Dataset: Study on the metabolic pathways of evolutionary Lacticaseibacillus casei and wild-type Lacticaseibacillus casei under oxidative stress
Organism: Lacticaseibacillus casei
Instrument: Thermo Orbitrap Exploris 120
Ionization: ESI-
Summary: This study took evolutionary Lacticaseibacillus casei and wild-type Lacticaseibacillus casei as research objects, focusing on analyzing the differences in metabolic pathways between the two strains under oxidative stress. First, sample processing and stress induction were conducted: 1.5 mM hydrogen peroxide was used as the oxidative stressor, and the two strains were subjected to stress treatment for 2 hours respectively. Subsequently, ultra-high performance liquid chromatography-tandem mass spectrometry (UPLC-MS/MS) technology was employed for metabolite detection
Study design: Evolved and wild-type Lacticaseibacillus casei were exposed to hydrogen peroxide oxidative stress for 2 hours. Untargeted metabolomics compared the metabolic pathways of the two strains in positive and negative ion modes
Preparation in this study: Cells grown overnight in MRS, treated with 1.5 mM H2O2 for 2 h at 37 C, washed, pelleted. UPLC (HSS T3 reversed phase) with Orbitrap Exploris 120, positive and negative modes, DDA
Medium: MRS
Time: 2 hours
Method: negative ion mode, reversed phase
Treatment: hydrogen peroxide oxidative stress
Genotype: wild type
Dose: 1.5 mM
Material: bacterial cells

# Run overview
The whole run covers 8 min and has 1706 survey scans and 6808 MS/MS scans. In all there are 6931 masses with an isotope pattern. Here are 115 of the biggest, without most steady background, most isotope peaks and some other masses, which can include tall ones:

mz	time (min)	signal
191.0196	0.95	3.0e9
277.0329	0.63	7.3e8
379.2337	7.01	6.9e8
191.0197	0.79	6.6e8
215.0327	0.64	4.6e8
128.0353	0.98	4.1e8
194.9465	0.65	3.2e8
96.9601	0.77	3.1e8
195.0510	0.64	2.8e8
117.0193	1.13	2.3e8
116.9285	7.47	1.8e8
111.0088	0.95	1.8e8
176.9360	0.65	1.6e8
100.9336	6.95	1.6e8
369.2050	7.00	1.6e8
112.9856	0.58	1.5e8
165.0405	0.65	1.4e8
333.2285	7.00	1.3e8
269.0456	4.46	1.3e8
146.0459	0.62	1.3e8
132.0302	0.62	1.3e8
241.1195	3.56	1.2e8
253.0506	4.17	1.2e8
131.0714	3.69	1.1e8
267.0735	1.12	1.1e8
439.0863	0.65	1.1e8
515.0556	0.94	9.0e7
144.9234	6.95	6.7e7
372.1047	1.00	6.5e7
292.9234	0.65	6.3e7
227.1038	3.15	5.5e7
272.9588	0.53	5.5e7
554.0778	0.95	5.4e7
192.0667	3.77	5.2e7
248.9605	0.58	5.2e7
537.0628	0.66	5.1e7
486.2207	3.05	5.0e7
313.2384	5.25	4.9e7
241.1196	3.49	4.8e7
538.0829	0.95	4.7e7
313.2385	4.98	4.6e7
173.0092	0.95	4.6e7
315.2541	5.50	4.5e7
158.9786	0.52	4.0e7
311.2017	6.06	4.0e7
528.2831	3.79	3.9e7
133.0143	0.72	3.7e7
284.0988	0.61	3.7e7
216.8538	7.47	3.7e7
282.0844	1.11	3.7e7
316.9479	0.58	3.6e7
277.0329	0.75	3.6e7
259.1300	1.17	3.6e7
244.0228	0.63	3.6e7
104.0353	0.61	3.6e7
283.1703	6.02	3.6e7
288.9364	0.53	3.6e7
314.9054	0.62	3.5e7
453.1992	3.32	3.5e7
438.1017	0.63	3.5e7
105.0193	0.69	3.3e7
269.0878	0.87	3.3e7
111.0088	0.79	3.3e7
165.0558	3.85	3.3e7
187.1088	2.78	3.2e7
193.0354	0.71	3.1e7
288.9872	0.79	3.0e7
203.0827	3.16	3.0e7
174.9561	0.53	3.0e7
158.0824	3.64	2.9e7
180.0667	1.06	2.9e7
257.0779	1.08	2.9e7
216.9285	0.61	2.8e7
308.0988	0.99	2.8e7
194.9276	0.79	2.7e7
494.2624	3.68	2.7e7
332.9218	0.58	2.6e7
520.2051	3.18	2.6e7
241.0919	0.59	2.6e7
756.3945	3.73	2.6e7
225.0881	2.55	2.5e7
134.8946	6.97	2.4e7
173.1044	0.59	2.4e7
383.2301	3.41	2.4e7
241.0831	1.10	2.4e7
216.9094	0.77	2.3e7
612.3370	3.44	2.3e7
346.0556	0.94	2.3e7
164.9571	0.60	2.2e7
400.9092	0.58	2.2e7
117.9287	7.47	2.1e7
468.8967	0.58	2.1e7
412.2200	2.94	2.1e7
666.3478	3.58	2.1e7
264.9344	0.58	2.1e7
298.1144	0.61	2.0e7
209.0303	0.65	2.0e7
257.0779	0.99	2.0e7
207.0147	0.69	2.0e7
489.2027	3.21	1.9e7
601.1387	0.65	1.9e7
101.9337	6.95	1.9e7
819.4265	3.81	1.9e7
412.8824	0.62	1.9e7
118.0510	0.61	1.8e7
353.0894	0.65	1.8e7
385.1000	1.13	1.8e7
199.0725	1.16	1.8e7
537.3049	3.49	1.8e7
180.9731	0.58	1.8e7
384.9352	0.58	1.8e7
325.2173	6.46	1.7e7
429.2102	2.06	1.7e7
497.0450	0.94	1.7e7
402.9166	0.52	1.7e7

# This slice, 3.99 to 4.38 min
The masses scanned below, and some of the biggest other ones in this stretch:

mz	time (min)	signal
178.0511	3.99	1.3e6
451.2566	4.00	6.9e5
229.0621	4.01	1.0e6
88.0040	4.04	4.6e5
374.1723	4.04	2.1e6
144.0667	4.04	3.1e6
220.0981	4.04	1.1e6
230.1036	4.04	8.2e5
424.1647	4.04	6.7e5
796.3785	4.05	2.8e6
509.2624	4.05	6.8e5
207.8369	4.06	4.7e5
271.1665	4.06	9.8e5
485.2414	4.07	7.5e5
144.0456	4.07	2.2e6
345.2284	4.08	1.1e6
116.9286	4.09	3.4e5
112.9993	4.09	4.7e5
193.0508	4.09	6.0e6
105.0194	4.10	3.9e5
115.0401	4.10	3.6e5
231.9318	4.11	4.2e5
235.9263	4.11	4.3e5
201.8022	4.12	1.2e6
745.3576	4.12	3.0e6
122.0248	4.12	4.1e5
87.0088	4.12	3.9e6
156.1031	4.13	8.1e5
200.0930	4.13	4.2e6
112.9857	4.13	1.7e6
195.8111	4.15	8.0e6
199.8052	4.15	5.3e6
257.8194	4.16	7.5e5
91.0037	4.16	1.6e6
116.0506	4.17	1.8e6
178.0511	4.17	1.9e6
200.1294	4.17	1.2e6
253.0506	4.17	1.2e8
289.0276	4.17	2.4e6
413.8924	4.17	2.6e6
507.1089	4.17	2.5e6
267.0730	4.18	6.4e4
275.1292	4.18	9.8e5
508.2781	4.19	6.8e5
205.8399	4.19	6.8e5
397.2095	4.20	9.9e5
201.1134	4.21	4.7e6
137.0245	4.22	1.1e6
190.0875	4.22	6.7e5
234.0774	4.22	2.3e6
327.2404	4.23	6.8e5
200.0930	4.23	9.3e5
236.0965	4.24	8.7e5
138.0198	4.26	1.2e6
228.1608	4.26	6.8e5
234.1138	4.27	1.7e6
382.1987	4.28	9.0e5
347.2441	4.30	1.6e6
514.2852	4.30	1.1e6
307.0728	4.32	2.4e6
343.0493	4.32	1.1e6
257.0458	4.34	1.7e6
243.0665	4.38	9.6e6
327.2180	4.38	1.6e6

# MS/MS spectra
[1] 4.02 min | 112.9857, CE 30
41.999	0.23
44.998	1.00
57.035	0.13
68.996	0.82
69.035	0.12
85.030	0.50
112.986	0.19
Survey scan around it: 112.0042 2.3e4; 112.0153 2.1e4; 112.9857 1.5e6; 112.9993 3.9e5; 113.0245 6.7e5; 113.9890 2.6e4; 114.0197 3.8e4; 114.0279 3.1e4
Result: Composition C2F3O2-; not identified further. Much of the strong signal is not assigned to this ion.

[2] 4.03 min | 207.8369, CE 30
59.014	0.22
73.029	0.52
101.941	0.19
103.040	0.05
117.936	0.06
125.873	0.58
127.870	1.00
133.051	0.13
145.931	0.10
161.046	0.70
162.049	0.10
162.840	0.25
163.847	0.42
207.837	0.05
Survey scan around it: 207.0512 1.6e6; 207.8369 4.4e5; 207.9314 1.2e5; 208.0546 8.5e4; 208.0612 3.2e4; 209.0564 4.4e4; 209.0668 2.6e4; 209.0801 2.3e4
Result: Likely inorganic or metal-containing ion. Estimated probability 0.80. The spectrum may be mixed.

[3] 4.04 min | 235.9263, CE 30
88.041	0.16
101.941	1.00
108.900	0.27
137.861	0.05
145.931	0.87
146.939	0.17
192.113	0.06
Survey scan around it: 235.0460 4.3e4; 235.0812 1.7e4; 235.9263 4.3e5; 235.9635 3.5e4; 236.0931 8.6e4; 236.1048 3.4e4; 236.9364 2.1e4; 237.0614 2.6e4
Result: Likely inorganic or metal-containing ion. Estimated probability 0.80.

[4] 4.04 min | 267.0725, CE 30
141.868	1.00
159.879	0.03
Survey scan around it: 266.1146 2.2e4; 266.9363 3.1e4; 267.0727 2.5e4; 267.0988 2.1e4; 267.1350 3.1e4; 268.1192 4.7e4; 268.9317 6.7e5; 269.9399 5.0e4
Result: Tentative composition C9H15O9-. This ion alone may not settle the call. Much of the strong signal is not assigned to this ion. The spectrum may be mixed.

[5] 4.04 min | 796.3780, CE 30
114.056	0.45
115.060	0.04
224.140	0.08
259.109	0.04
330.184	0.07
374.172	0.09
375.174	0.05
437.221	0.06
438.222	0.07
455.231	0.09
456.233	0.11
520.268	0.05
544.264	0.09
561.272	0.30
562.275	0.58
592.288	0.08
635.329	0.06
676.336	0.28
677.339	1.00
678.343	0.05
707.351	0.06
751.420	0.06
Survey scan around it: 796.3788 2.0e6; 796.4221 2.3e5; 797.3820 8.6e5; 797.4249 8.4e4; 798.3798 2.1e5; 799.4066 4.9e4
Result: Tentative composition C40H54N5O12-. This scan alone may not settle the call. Estimated probability 0.73.
Fragment ions:
  114.056 = C5H8NO2-
  224.140 = C11H18N3O2-
  374.172 = C19H24N3O5-
  375.174 = C11H27N4O10-
  544.264 = C23H38N5O10-
  562.275 = C28H40N3O9-
  592.288 = C29H42N3O10-
  635.329 = C31H47N4O10- (loss of C9H7NO2)
  677.339 = C33H49N4O11- (loss of C7H5NO)
  707.351 = C34H51N4O12- (loss of C6H3N)

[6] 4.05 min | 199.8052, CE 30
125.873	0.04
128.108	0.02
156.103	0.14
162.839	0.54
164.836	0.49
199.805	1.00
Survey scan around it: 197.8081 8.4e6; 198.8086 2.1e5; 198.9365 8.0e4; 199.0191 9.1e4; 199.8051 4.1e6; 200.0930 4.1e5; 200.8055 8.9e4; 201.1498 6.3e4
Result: Likely inorganic or metal-containing ion. This scan alone may not settle the call. Estimated probability 0.78.

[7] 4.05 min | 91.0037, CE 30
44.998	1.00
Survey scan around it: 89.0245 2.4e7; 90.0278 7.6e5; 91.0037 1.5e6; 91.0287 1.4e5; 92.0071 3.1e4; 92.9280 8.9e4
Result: Composition C2H3O4-; not identified further. This scan alone may not settle the call. Estimated probability 0.93.
Fragment ions:
  44.998 = CHO2- (loss of CH2O2)

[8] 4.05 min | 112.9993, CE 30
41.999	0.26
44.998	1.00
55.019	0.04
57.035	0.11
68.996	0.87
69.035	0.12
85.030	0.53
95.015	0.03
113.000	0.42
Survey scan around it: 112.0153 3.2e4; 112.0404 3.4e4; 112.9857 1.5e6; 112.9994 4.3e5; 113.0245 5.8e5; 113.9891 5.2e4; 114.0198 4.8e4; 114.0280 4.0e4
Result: Ion C3HN2O3-, likely [M-H]- of C3H2N2O3; structure open. The spectrum may be mixed.

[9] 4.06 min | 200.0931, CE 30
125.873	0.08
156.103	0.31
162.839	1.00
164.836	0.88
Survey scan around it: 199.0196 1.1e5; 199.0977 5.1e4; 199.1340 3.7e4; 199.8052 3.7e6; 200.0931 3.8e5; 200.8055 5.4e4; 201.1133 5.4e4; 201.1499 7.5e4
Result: Tentative composition C9H14NO4-. The spectrum may be mixed.

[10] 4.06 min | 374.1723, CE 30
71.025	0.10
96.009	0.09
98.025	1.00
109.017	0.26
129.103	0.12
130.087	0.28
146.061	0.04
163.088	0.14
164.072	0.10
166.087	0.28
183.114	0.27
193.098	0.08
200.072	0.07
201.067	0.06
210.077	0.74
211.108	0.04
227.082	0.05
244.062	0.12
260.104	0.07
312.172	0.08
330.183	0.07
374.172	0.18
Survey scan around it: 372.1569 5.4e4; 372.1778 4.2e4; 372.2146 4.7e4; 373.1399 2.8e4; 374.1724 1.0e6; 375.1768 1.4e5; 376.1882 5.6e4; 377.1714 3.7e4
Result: Ion C19H24N3O5-, likely [M-H]- of C19H25N3O5; structure open. Estimated probability 0.86. Class: Carboxylic acids and derivatives.
Fragment ions:
  71.025 = C2H3N2O-
  96.009 = C4H2NO2-
  98.025 = C4H4NO2-
  109.017 = C5H3NO2-•
  129.103 = C6H13N2O-
  130.087 = C6H12NO2-
  146.061 = C9H8NO-
  163.088 = C9H11N2O-
  164.072 = C9H10NO2-
  166.087 = C9H12NO2-
  183.114 = C9H15N2O2- (loss of C10H9NO3)
  193.098 = C10H13N2O2- (loss of C9H11NO3)
  200.072 = C12H10NO2- (loss of C7H14N2O3)
  201.067 = C11H9N2O2- (loss of C8H15NO3)
  210.077 = C10H12NO4- (loss of C9H12N2O)
  211.108 = C10H15N2O3- (loss of C9H9NO2)
  227.082 = C13H11N2O2- (loss of C6H13NO3)
  244.062 = C13H10NO4- (loss of C6H14N2O)
  260.104 = C13H14N3O3- (loss of C6H10O2)
  312.172 = C18H22N3O2- (loss of CH2O3)
  330.183 = C18H24N3O3- (loss of CO2)
  374.172 = precursor

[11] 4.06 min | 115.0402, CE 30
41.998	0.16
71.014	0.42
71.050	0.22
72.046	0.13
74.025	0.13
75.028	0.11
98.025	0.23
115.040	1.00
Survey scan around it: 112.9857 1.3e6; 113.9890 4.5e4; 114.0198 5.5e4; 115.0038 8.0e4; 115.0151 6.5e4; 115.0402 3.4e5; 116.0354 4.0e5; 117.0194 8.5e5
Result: Composition C5H7O3-; not identified further.

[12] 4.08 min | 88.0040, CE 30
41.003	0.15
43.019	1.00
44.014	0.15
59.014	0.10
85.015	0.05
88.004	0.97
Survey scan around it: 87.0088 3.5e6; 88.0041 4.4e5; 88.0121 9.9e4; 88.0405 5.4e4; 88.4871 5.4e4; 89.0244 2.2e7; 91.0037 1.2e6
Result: Neutral losses: CO2 to 44.014. Low-mass fragments fit 41.003 C2HO-.

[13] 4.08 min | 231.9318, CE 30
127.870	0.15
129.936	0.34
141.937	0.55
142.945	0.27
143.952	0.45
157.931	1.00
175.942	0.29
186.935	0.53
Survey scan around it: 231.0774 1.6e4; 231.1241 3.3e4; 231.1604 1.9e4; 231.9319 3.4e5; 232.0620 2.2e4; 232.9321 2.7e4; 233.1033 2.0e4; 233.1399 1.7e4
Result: Likely inorganic or metal-containing ion. Estimated probability 0.80.

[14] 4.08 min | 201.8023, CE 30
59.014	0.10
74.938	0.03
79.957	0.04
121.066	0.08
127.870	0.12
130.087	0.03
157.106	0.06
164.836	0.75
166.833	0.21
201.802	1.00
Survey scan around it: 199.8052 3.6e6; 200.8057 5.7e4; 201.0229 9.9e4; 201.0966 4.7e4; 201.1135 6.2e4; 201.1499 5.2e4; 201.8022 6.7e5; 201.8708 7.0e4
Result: Likely inorganic or metal-containing ion. Estimated probability 0.80.

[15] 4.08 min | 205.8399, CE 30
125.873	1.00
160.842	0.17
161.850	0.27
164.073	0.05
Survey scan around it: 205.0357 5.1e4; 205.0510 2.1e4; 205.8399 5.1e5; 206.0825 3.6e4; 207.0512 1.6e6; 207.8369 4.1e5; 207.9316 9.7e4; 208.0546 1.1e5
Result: Likely inorganic or metal-containing ion. Estimated probability 0.80.

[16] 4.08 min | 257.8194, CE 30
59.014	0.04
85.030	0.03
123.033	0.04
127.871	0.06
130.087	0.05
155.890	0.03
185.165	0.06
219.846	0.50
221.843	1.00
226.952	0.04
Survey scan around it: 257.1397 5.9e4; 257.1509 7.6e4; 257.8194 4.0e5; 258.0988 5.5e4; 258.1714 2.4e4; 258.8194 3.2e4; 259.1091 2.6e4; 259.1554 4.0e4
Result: Likely inorganic or metal-containing ion. This scan alone may not settle the call. Estimated probability 0.78.

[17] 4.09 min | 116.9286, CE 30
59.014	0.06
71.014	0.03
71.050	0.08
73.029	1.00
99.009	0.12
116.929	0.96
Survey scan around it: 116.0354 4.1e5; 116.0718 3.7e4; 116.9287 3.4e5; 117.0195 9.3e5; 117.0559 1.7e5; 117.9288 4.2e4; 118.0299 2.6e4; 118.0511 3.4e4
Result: Unknown. The spectrum may be mixed.

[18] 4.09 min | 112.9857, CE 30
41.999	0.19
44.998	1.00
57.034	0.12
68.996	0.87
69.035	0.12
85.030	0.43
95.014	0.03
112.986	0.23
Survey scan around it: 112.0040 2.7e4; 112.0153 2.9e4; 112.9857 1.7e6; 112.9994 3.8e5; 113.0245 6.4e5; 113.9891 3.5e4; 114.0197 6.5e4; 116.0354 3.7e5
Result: Composition C2F3O2-; not identified further. Much of the strong signal is not assigned to this ion.

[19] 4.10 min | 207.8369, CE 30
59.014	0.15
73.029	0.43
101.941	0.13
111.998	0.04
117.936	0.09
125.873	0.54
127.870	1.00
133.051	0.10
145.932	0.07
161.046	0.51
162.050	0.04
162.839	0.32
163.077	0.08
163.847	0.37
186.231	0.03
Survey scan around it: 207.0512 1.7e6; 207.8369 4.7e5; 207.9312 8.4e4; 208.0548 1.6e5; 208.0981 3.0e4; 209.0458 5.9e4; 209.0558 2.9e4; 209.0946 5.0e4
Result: Likely inorganic or metal-containing ion. Estimated probability 0.80. The spectrum may be mixed.

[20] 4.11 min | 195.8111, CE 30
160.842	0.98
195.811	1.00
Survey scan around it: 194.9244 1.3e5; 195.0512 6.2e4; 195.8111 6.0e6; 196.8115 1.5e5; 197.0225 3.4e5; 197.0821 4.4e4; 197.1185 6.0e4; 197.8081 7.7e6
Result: Likely inorganic or metal-containing ion. Estimated probability 0.80.

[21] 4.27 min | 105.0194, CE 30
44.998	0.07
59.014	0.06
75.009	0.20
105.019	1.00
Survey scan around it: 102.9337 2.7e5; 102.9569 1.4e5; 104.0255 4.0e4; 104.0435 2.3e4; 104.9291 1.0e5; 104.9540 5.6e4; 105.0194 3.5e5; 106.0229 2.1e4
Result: Composition C3H5O4-; not identified further. Estimated probability 1.00. Class: Organooxygen compounds.
Fragment ions:
  44.998 = CHO2- (loss of C2H4O2)
  59.014 = C2H3O2- (loss of CH2O2)
  75.009 = C2H3O3- (loss of CH2O)
  105.019 = precursor

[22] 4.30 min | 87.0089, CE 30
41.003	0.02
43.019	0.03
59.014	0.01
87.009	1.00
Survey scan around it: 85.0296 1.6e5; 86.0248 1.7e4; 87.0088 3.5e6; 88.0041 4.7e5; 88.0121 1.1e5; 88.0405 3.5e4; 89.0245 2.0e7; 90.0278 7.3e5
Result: Composition C3H3O3-; not identified further. Estimated probability 1.00.
Fragment ions:
  41.003 = C2HO- (loss of CH2O2)
  43.019 = C2H3O- (loss of CO2)
  59.014 = C2H3O2- (loss of CO)
  87.009 = precursor

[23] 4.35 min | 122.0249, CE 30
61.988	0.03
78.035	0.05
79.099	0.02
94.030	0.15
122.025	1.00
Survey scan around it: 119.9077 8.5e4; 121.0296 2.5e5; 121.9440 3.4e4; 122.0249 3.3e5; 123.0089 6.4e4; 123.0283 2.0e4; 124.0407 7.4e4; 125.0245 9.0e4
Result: Composition C6H4NO2-; not identified further. Estimated probability 1.00.
Fragment ions:
  78.035 = C5H4N- (loss of CO2)
  94.030 = C5H4NO- (loss of CO)
  122.025 = precursor

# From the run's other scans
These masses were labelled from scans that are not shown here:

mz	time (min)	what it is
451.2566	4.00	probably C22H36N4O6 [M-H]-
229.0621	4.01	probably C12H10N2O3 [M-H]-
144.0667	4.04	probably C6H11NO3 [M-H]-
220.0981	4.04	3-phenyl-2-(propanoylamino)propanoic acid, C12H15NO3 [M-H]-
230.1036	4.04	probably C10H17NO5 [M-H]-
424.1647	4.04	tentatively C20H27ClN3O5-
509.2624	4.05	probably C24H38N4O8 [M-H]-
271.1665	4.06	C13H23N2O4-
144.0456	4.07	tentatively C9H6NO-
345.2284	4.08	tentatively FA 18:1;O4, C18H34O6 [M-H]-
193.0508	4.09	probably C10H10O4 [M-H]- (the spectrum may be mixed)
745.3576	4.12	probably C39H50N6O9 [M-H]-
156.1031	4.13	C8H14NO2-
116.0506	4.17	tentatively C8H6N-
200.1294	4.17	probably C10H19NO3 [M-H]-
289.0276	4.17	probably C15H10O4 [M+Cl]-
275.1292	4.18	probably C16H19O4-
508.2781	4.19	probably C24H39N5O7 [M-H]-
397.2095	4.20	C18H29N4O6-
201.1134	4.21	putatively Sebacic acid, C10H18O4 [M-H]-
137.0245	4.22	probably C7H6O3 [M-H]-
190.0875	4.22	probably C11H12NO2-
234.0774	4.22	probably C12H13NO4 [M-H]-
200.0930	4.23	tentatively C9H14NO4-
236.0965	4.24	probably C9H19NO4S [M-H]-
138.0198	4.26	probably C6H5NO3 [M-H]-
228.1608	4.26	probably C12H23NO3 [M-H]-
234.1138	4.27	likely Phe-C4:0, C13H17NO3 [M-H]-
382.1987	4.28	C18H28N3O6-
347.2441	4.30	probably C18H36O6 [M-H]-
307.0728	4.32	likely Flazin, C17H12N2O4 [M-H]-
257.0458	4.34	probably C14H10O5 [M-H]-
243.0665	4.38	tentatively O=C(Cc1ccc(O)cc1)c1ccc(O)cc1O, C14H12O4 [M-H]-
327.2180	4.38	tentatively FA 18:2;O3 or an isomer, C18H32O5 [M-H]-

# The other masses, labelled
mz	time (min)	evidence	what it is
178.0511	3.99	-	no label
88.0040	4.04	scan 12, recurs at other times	no label (perhaps background, or a peak's tail)
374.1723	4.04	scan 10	probably C19H25N3O5 [M-H]-
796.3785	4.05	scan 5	tentatively C40H54N5O12-
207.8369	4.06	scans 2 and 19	probably an inorganic or metal-containing ion
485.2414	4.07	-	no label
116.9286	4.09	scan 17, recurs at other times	no label (perhaps background, or a peak's tail)
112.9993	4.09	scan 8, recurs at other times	probably C3H2N2O3 [M-H]- (the spectrum may be mixed) (perhaps background, or a peak's tail)
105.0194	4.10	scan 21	C3H5O4-
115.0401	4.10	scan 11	probably C5H7O3-
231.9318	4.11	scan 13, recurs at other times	probably an inorganic or metal-containing ion (perhaps background, or a peak's tail)
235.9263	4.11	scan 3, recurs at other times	probably an inorganic or metal-containing ion (perhaps background, or a peak's tail)
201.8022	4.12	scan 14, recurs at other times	probably an inorganic or metal-containing ion (perhaps background, or a peak's tail)
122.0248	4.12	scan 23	C6H4NO2-
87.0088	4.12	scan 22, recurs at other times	C3H3O3- (perhaps background, or a peak's tail)
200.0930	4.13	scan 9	tentatively C9H14NO4- (the spectrum may be mixed)
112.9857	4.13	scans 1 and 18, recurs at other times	probably C2F3O2- (the spectrum may be mixed) (perhaps background, or a peak's tail)
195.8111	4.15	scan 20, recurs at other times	probably an inorganic or metal-containing ion (perhaps background, or a peak's tail)
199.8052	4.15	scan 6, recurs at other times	probably an inorganic or metal-containing ion (perhaps background, or a peak's tail)
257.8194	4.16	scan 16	probably an inorganic or metal-containing ion
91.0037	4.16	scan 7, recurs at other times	probably C2H3O4- (perhaps background, or a peak's tail)
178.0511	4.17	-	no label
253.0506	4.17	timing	probably [M-H]- of the molecule that gives 289.0276 (C15H10O4)
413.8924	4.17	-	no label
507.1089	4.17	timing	probably [2M-H]- of the molecule that gives 289.0276 (C15H10O4)
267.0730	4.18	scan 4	tentatively C9H15O9- (the spectrum may be mixed)
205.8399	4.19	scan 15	probably an inorganic or metal-containing ion
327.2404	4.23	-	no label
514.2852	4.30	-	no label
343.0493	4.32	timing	probably [M+Cl]- of the molecule that gives 307.0728 (likely Flazin)

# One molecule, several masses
- At 4.17 min, 3 masses probably come from one molecule, C15H10O4: 289.0276 [M+Cl]-, 253.0506 [M-H]- and 507.1089 [2M-H]-.
- At 4.32 min, 2 masses probably come from one molecule, likely Flazin (C17H12N2O4): 307.0728 [M-H]- and 343.0493 [M+Cl]-.